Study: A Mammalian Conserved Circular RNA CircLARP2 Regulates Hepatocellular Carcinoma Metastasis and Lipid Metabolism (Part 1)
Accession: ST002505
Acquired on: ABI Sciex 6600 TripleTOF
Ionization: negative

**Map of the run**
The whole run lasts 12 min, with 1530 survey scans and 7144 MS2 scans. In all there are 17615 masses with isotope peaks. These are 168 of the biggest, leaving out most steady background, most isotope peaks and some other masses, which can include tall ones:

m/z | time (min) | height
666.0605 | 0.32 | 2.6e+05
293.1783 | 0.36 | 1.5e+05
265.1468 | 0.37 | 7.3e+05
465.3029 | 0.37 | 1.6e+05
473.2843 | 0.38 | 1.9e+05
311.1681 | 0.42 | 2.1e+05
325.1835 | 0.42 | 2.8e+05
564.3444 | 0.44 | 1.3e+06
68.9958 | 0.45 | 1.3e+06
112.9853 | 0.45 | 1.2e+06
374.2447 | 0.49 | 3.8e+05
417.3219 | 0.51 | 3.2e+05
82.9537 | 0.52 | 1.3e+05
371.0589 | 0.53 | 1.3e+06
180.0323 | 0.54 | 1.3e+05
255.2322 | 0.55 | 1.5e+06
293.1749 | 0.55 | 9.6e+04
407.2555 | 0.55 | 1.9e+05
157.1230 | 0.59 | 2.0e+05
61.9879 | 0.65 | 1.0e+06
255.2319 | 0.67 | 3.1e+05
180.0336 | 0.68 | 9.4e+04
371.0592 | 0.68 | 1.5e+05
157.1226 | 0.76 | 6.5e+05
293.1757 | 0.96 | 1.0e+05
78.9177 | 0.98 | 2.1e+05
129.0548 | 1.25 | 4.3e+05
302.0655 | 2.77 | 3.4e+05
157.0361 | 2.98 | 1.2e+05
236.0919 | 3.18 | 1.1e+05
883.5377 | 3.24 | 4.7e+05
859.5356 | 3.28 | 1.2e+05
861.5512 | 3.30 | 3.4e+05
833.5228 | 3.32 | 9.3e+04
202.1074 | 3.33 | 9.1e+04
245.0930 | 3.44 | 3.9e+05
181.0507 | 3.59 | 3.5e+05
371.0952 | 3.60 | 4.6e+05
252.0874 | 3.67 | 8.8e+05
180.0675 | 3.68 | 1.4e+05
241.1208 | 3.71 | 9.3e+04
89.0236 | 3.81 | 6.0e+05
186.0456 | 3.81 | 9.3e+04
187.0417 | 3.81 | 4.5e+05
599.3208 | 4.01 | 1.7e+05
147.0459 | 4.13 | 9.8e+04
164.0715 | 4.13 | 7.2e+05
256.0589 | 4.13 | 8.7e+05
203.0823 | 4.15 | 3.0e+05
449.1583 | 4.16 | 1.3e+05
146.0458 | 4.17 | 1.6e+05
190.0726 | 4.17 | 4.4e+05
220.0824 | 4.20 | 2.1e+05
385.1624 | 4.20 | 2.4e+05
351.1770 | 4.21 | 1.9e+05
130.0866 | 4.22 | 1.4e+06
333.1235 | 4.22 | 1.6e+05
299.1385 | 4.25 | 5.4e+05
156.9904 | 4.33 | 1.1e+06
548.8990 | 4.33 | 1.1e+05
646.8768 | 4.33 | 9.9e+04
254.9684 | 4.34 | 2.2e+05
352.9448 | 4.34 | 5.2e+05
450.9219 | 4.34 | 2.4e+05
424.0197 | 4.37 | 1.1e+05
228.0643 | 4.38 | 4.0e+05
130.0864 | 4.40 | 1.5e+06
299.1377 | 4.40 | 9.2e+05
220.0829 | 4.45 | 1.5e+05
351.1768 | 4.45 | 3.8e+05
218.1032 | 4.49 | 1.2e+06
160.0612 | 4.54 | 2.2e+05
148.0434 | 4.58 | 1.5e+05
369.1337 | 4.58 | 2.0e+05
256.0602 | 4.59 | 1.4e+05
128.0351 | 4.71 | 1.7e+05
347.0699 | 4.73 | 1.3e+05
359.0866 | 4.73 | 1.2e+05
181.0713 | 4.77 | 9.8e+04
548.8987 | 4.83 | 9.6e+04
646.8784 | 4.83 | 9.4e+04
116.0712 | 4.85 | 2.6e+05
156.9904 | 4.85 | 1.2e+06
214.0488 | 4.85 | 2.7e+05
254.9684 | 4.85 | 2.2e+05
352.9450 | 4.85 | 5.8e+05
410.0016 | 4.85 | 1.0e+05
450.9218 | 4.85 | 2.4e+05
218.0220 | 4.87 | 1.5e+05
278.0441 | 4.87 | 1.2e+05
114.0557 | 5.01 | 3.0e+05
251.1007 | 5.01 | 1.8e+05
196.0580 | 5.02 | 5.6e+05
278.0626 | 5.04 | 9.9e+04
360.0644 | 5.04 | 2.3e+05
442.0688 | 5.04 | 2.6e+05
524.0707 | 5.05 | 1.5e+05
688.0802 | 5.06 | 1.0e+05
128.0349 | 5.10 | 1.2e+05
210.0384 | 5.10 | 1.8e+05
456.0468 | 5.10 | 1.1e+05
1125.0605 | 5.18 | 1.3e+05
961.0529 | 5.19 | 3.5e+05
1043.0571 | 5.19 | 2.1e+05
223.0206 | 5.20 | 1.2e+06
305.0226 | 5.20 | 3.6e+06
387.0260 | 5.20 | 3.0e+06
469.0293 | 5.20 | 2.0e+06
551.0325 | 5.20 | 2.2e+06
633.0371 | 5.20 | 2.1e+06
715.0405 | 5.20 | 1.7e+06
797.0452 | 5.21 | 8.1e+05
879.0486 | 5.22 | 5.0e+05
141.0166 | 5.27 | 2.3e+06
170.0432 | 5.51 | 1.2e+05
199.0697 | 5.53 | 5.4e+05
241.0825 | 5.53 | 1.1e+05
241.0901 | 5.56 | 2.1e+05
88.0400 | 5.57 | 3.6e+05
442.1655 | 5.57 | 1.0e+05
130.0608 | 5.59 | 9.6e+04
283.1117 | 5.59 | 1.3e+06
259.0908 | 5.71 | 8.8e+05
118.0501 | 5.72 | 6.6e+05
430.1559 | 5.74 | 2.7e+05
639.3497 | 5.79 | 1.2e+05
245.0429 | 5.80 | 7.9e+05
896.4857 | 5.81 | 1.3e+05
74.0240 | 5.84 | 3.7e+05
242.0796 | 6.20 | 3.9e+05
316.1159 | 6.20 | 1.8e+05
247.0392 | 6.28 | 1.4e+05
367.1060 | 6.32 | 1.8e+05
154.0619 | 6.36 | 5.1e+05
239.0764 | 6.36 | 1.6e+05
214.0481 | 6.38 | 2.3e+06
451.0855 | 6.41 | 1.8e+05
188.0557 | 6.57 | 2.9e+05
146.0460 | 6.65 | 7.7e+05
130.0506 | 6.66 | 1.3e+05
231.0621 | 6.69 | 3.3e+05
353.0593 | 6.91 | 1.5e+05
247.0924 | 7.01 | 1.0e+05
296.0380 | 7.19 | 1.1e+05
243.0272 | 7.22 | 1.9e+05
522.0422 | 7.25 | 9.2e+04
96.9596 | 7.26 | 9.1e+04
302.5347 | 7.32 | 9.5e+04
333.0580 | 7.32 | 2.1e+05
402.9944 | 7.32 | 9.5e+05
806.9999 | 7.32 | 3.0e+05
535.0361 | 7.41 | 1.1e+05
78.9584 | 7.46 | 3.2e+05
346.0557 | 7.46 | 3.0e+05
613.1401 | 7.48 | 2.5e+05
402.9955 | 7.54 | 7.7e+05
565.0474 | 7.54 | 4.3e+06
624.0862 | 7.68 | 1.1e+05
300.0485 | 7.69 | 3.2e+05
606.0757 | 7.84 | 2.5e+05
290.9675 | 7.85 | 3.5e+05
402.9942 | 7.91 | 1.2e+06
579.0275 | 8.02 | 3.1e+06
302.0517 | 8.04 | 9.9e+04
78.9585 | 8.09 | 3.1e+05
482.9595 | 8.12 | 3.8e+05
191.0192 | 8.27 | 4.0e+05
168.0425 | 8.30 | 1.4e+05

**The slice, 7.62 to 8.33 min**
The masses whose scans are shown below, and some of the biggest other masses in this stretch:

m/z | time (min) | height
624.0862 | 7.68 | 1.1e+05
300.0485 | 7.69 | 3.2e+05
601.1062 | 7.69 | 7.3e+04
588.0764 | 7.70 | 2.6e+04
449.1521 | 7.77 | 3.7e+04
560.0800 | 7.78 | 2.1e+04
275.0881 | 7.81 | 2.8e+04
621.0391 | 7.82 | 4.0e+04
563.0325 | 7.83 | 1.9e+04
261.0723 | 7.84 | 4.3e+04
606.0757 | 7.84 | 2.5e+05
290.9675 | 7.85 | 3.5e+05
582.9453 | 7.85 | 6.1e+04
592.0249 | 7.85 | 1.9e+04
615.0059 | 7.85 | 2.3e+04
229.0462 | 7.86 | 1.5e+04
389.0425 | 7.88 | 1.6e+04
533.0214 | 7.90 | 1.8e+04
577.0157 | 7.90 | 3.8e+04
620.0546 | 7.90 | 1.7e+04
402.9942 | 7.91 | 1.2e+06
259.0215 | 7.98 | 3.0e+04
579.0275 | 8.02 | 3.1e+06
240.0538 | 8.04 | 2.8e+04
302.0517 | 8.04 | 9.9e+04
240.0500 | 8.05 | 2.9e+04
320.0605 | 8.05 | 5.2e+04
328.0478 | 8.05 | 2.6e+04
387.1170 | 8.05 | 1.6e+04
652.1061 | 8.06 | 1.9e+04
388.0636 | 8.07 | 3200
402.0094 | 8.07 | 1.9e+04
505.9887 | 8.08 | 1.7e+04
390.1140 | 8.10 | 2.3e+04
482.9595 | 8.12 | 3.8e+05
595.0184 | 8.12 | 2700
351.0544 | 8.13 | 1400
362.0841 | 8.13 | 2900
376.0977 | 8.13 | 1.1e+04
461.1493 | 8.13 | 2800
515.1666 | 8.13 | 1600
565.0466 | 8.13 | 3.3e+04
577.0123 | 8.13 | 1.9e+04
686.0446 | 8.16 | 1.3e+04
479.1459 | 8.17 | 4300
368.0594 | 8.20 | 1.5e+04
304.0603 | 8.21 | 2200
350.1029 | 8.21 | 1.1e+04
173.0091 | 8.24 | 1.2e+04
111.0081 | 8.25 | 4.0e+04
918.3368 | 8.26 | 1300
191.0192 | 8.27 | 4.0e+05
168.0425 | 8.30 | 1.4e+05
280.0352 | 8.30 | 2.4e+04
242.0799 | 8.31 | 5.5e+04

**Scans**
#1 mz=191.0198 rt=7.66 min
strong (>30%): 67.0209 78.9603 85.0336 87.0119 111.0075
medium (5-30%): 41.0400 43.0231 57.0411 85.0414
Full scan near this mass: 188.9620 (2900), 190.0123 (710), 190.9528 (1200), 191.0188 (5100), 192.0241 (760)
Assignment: [M-H]- of C6H8O7, probably Citric acid, O=C(O)CC(O)(CC(=O)O)C(=O)O. Much of the strong signal is not assigned to this ion.

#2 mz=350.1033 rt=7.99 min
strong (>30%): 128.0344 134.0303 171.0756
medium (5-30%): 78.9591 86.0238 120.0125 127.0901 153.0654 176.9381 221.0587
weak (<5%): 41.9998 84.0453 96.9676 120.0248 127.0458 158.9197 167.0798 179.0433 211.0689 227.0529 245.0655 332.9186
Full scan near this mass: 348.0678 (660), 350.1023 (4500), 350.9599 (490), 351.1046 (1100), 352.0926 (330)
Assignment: Composition C12H20N3O7S-; not identified further. Class: Carboxylic acids and derivatives.
Peaks: 245.0655 = C10H13O7-; 221.0587 = C7H13N2O4S-; 128.0344 = C5H6NO3-; 120.0125 = C3H6NO2S-; 86.0238 = C3H4NO2-

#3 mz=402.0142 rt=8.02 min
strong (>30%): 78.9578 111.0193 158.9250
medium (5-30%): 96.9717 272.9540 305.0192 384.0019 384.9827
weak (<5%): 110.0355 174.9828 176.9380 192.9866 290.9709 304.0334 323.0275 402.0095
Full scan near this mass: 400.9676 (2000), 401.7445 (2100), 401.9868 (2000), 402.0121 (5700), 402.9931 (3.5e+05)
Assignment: C9H14N3O11P2-; most likely C9H15N3O11P2 as [M-H]-. No structure assigned. Class: Pyrimidine nucleotides.
Chance of each structure for C9H15N3O11P2 [M-H]-: NP(=O)(O)OP(=O)(O)OCC1OC(n2ccc(=O)[nH]c2=O)C(O)C1O (0.21); Cytidine 5'-diphosphate, N=c1ccn(C2OC(COP(=O)(O)OP(=O)(O)O)C(O)C2O)c(O)n1 (0.12); none of these (0.67)
Peaks: 402.0095 = precursor; 384.9827 = C9H11N2O11P2-; 384.0019 = C9H12N3O10P2-; 305.0192 = C9H10N2O8P-; 111.0193 = C4H3N2O2-; 78.9578 = O3P-

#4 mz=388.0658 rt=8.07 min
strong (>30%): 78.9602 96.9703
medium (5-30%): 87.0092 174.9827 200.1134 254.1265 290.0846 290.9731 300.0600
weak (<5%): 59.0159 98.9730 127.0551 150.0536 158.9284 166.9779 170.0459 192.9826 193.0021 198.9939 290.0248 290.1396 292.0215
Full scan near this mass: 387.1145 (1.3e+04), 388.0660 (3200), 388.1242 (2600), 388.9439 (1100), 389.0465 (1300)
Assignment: [M-H]- of C11H20NO12P; best candidate, uncertain: 5-N-Acetyl-9-O-phospho-neuraminic acid, CC(=O)NC1C(O)CC(O)(C(=O)O)OC1C(O)C(O)COP(=O)(O)O. Class: Organooxygen compounds. A better scan would help confirm this.
Chance of each structure for C11H20NO12P [M-H]-: 5-N-Acetyl-9-O-phospho-neuraminic acid, CC(=O)NC1C(O)CC(O)(C(=O)O)OC1C(O)C(O)COP(=O)(O)O (0.64); CC(=O)NC(C(O)CC(=O)C(=O)O)C(O)C(O)C(O)COP(=O)(O)O (0.13); none of these (0.23)
Peaks: 96.9703 = H2O4P-; 87.0092 = C3H3O3-; 78.9602 = O3P-

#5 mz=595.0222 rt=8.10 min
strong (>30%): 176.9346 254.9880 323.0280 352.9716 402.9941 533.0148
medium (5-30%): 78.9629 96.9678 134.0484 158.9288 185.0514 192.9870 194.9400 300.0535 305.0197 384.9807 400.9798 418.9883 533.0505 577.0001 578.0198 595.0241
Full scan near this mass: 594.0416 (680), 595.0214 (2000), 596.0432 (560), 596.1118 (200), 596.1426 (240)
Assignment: Tentative composition C15H21N2O19P2-. Another ion of the same compound would help confirm this.

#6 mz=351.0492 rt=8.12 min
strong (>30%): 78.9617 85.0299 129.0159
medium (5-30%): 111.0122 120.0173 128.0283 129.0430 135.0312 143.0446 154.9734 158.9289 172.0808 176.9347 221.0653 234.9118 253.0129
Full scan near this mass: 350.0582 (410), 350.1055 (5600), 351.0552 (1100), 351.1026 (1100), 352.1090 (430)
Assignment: Tentative composition C12H16O10P-. Much of the strong signal is not assigned to this ion.

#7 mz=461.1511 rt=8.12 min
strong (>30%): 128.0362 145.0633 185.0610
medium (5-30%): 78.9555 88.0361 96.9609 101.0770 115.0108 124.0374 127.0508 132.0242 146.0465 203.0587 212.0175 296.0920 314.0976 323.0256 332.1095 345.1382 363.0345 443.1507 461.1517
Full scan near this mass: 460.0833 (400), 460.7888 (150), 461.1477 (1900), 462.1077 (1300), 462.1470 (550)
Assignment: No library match. No confident formula. Mass differences fit C5H7NO3 to 332.1095. Fragments with one fitting formula: 127.0508 C5H7N2O2-.

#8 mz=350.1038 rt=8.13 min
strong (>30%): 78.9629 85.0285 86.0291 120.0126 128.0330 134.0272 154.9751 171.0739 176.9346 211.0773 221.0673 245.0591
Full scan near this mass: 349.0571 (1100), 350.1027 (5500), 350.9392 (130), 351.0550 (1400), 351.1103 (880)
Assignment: Composition C12H20N3O7S-; not identified further. A better scan would help confirm this.

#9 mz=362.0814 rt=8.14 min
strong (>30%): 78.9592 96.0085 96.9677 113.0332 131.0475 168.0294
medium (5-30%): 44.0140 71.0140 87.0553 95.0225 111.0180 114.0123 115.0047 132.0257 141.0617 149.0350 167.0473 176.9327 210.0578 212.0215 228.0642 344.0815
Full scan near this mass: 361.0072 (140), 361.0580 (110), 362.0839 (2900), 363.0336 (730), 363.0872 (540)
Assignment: C12H16N3O10-; most likely C12H17N3O10 as [M-H]-. No structure assigned. A better scan would help confirm this.
Chance of each structure for C12H17N3O10 [M-H]-: Asp-Asp-Asp, NC(CC(=O)O)C(=O)NC(CC(=O)O)C(=O)NC(CC(=O)O)C(=O)O (0.37); none of these (0.63)
Peaks: 212.0215 = C8H6NO6-; 168.0294 = C7H6NO4-; 167.0473 = C7H7N2O3-; 149.0350 = C7H5N2O2-; 131.0475 = C7H5N3-•; 115.0047 = C4H3O4-; 96.0085 = C4H2NO2-; 87.0553 = C3H7N2O-; 71.0140 = C3H3O2-; 44.0140 = CH2NO-

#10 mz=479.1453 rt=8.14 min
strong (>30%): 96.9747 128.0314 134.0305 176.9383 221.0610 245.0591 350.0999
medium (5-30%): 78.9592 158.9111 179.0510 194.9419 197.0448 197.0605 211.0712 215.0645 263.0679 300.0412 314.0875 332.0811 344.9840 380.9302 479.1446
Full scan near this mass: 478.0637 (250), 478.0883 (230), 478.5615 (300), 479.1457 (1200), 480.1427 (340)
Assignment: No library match. No confident formula. Mass differences fit C5H7NO3 to 350.0999. The spectrum may be mixed.

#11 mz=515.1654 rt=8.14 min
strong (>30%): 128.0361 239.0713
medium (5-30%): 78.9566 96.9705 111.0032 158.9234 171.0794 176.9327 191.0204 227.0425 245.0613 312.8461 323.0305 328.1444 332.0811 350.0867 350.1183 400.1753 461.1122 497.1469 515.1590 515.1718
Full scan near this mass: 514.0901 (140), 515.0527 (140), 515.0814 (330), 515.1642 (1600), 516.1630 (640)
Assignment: C20H27N4O12-; most likely C20H28N4O12 as [M-H]-. No structure assigned. A better scan would help confirm this.
Chance of each structure for C20H28N4O12 [M-H]-: O=C(O)CCC(NC(=O)C(CCC(=O)O)NC(=O)C(CCC(=O)O)NC(=O)C1CCC(=O)N1)C(=O)O (in silico) (0.10); O=C(O)CCC1NC(=O)C(CCC(=O)O)NC(=O)C(CCC(=O)O)NC(=O)C(CCC(=O)O)NC1=O (in silico) (0.05); none of these (0.85)
Peaks: 515.1590 = precursor; 461.1122 = C16H21N4O12-; 400.1753 = C17H26N3O8-; 350.1183 = C12H20N3O9-; 350.0867 = C16H16NO8-; 332.0811 = C9H18NO12-; 323.0305 = C13H9NO9-•; 239.0713 = C15H11O3-; 227.0425 = C7H7N4O5-; 128.0361 = C5H6NO3-

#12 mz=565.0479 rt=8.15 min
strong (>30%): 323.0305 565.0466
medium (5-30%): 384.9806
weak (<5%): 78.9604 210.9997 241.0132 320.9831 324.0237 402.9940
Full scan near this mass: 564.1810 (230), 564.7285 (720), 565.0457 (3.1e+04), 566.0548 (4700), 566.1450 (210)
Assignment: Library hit: Uridine diphosphate glucose; C15H24N2O17P2; [M-H]-; O=P(O)(OCC1OC(n2ccc(=O)[nH]c2=O)C(O)C1O)OP(=O)(O)OC1OC(CO)C(O)C(O)C1O. Regioisomers cannot be ruled out by MS2.
Peaks: 565.0466 = precursor; 402.9940 = C9H13N2O12P2-

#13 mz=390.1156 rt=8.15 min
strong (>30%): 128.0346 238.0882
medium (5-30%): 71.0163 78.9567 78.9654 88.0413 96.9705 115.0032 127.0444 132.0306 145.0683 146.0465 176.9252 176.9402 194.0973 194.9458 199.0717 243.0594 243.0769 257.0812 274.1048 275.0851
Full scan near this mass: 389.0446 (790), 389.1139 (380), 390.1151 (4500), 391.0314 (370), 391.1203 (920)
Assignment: Tentatively Glu-Glu-Asp, NC(CCC(=O)O)C(=O)NC(CCC(=O)O)C(=O)NC(CC(=O)O)C(=O)O or a related isomer (C14H21N3O10, [M-H]-).
Chance of each structure for C14H21N3O10 [M-H]-: Glu-Glu-Asp, NC(CCC(=O)O)C(=O)NC(CCC(=O)O)C(=O)NC(CC(=O)O)C(=O)O (0.12); none of these (0.88)
Peaks: 274.1048 = C10H16N3O6-; 257.0812 = C13H11N3O3-•; 243.0769 = C13H11N2O3-; 199.0717 = C8H11N2O4-; 146.0465 = C5H8NO4-; 132.0306 = C4H6NO4-; 128.0346 = C5H6NO3-; 115.0032 = C4H3O4-; 88.0413 = C3H6NO2-

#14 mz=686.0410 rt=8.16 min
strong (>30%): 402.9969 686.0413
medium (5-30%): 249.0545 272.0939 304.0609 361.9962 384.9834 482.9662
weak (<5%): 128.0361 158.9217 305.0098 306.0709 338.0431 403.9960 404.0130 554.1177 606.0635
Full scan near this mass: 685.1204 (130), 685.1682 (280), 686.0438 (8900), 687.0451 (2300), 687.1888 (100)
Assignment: C17H27N3O20P3-; most likely C17H28N3O20P3 as [M-H]-. No structure assigned. Class: Pyrimidine nucleotides.
Chance of each structure for C17H28N3O20P3 [M-H]-: CC(=O)NC1C(OP(=O)(O)OP(=O)(O)OCC2OC(n3ccc(=O)[nH]c3=O)C(O)C2O)OC(CO)C(O)C1OP(=O)(O)O (0.16); CC(=O)NC1C(OP(=O)(O)OP(=O)(O)OP(=O)(O)OCC2OC(n3ccc(=O)[nH]c3=O)C(O)C2O)OC(CO)C(O)C1O (in silico) (0.15); CC(=O)NC1C(OP(=O)(O)OP(=O)(O)OCC2OC(n3ccc(=O)[nH]c3=O)C(O)C2O)OC(COP(=O)(O)O)C(O)C1O (0.06); none of these (0.63)

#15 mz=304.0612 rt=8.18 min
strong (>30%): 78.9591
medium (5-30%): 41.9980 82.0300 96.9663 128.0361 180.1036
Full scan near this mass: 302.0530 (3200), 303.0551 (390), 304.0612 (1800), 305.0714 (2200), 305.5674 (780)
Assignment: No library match. Formula candidates: C11H15NO7P-, score 0.18. Fragments with one fitting formula: 82.0300 C4H4NO-.

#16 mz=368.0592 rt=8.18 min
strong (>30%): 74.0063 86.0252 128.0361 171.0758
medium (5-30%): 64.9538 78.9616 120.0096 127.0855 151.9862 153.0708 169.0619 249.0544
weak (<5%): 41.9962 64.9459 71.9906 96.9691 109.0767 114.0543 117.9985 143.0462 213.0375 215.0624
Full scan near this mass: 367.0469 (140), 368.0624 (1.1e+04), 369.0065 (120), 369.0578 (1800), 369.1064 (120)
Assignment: [M-H]- of C11H19N3O7S2; best candidate, uncertain: NC(CCC(=O)NC(CSSCC(N)C(=O)O)C(=O)O)C(=O)O. Class: Carboxylic acids and derivatives.
Chance of each structure for C11H19N3O7S2 [M-H]-: NC(CCC(=O)NC(CSSCC(N)C(=O)O)C(=O)O)C(=O)O (0.64); gamma-glutamylcystine, NC(CCC(=O)C(SSCC(N)C(=O)O)C(N)C(=O)O)C(=O)O (0.05); none of these (0.31)
Peaks: 249.0544 = C8H13N2O5S-; 213.0375 = C5H13N2O3S2-; 169.0619 = C7H9N2O3-; 153.0708 = C4H13N2O2S-; 143.0462 = C5H7N2O3-; 128.0361 = C5H6NO3-; 109.0767 = C6H9N2-; 86.0252 = C3H4NO2-; 74.0063 = C2H4NS-; 71.9906 = C2H2NS-

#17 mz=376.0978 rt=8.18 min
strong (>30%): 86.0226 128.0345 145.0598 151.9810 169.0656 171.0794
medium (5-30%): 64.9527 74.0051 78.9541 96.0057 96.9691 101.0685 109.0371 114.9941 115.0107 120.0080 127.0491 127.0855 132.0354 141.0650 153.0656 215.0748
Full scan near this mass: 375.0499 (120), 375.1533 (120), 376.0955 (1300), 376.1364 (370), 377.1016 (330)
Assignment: Composition C13H18N3O10-; not identified further. A better scan would help confirm this.

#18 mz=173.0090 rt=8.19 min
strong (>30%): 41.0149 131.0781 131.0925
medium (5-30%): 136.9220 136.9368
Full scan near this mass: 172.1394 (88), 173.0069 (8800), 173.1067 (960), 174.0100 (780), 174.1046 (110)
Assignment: Tentative composition C6H5O6-. Much of the strong signal is not assigned to this ion.

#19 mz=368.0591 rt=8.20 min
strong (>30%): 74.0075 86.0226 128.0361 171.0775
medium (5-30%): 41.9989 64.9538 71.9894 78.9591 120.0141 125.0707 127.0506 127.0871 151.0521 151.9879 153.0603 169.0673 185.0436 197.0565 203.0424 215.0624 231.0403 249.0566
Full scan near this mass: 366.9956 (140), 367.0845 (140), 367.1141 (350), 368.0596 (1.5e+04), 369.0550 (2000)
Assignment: [M-H]- of C11H19N3O7S2; best candidate, uncertain: NC(CCC(=O)NC(CSSCC(N)C(=O)O)C(=O)O)C(=O)O. Class: Carboxylic acids and derivatives.
Chance of each structure for C11H19N3O7S2 [M-H]-: NC(CCC(=O)NC(CSSCC(N)C(=O)O)C(=O)O)C(=O)O (0.62); gamma-glutamylcystine, NC(CCC(=O)C(SSCC(N)C(=O)O)C(N)C(=O)O)C(=O)O (0.05); none of these (0.33)
Peaks: 249.0566 = C8H13N2O5S-; 197.0565 = C8H9N2O4-; 171.0775 = C7H11N2O3-; 169.0673 = C7H11N3S-•; 151.0521 = C7H7N2O2-; 128.0361 = C5H6NO3-; 127.0871 = C6H11N2O-; 127.0506 = C5H7N2O2-; 125.0707 = C6H9N2O-; 74.0075 = C2H4NS-; 41.9989 = CNO-

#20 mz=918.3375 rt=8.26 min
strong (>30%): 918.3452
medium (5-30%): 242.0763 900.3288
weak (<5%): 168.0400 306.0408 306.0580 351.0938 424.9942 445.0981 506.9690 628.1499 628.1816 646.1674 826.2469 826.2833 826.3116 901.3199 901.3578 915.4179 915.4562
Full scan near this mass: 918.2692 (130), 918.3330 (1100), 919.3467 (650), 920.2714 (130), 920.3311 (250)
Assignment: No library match. No confident formula. Mass differences fit H2O to 900.3288. Fragments with one fitting formula: 168.0400 C6H6N3O3-.

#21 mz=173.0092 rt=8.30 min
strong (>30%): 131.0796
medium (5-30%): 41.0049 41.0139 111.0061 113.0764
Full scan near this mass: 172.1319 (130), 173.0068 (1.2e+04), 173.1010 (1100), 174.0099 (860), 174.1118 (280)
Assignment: Composition C6H5O6-; not identified further. Another ion of the same compound would help confirm this. Much of the strong signal is not assigned to this ion.

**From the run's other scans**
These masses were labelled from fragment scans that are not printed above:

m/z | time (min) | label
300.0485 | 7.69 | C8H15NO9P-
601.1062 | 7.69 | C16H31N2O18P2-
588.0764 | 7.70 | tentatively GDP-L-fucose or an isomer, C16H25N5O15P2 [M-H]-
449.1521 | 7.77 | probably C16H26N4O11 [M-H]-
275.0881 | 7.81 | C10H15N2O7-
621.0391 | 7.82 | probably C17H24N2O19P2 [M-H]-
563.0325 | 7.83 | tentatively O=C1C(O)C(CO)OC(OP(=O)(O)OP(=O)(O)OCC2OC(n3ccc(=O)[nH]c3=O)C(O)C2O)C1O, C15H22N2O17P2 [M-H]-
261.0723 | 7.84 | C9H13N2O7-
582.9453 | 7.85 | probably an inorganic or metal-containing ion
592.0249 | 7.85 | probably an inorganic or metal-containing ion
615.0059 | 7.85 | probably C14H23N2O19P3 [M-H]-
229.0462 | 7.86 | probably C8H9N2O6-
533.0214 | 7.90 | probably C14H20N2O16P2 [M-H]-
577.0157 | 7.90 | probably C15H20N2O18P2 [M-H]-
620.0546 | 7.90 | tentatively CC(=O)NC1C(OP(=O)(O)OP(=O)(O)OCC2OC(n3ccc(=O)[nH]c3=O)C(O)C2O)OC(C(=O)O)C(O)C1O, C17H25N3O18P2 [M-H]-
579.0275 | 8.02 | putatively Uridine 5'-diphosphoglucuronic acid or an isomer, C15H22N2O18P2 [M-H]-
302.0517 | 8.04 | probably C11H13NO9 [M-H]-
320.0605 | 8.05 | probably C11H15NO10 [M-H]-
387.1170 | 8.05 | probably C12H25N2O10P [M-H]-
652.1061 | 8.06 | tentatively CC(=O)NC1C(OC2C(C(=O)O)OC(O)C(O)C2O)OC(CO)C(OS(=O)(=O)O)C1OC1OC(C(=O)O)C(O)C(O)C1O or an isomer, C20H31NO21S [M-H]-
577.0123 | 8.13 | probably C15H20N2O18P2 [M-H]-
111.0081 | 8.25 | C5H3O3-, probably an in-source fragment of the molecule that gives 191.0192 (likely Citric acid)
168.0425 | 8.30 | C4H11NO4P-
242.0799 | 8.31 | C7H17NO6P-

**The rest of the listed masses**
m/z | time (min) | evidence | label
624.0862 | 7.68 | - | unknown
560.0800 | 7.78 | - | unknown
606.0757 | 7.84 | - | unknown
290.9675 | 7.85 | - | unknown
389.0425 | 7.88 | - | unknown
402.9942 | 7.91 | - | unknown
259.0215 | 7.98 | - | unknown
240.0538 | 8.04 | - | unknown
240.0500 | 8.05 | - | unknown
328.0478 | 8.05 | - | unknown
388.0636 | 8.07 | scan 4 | tentatively 5-N-Acetyl-9-O-phospho-neuraminic acid, C11H20NO12P [M-H]-
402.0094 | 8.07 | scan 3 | probably C9H15N3O11P2 [M-H]-
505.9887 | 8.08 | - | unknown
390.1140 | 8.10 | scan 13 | tentatively Glu-Glu-Asp or an isomer, C14H21N3O10 [M-H]-
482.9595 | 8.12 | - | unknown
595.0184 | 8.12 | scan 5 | tentatively C15H21N2O19P2-
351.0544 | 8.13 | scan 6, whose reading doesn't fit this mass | unknown
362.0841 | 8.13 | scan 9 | probably C12H17N3O10 [M-H]-
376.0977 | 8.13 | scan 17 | probably C13H18N3O10-
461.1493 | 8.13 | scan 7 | unknown
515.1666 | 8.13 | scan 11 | probably C20H28N4O12 [M-H]-
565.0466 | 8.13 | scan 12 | putatively Uridine diphosphate glucose or an isomer, C15H24N2O17P2 [M-H]-
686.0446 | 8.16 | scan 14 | probably C17H28N3O20P3 [M-H]-
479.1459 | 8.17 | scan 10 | unknown
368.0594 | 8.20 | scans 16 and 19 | tentatively NC(CCC(=O)NC(CSSCC(N)C(=O)O)C(=O)O)C(=O)O, C11H19N3O7S2 [M-H]-
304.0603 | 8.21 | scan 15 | unknown
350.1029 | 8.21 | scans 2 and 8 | C12H20N3O7S-
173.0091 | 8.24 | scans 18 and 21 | tentatively C6H5O6- (the spectrum may be mixed)
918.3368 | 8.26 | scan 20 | unknown
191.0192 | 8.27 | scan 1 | likely Citric acid, C6H8O7 [M-H]- (the spectrum may be mixed)
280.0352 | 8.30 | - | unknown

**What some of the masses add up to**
- At 8.27 min, 2 masses probably come from one molecule, likely Citric acid (C6H8O7): 191.0192 [M-H]- and 111.0081 fragment.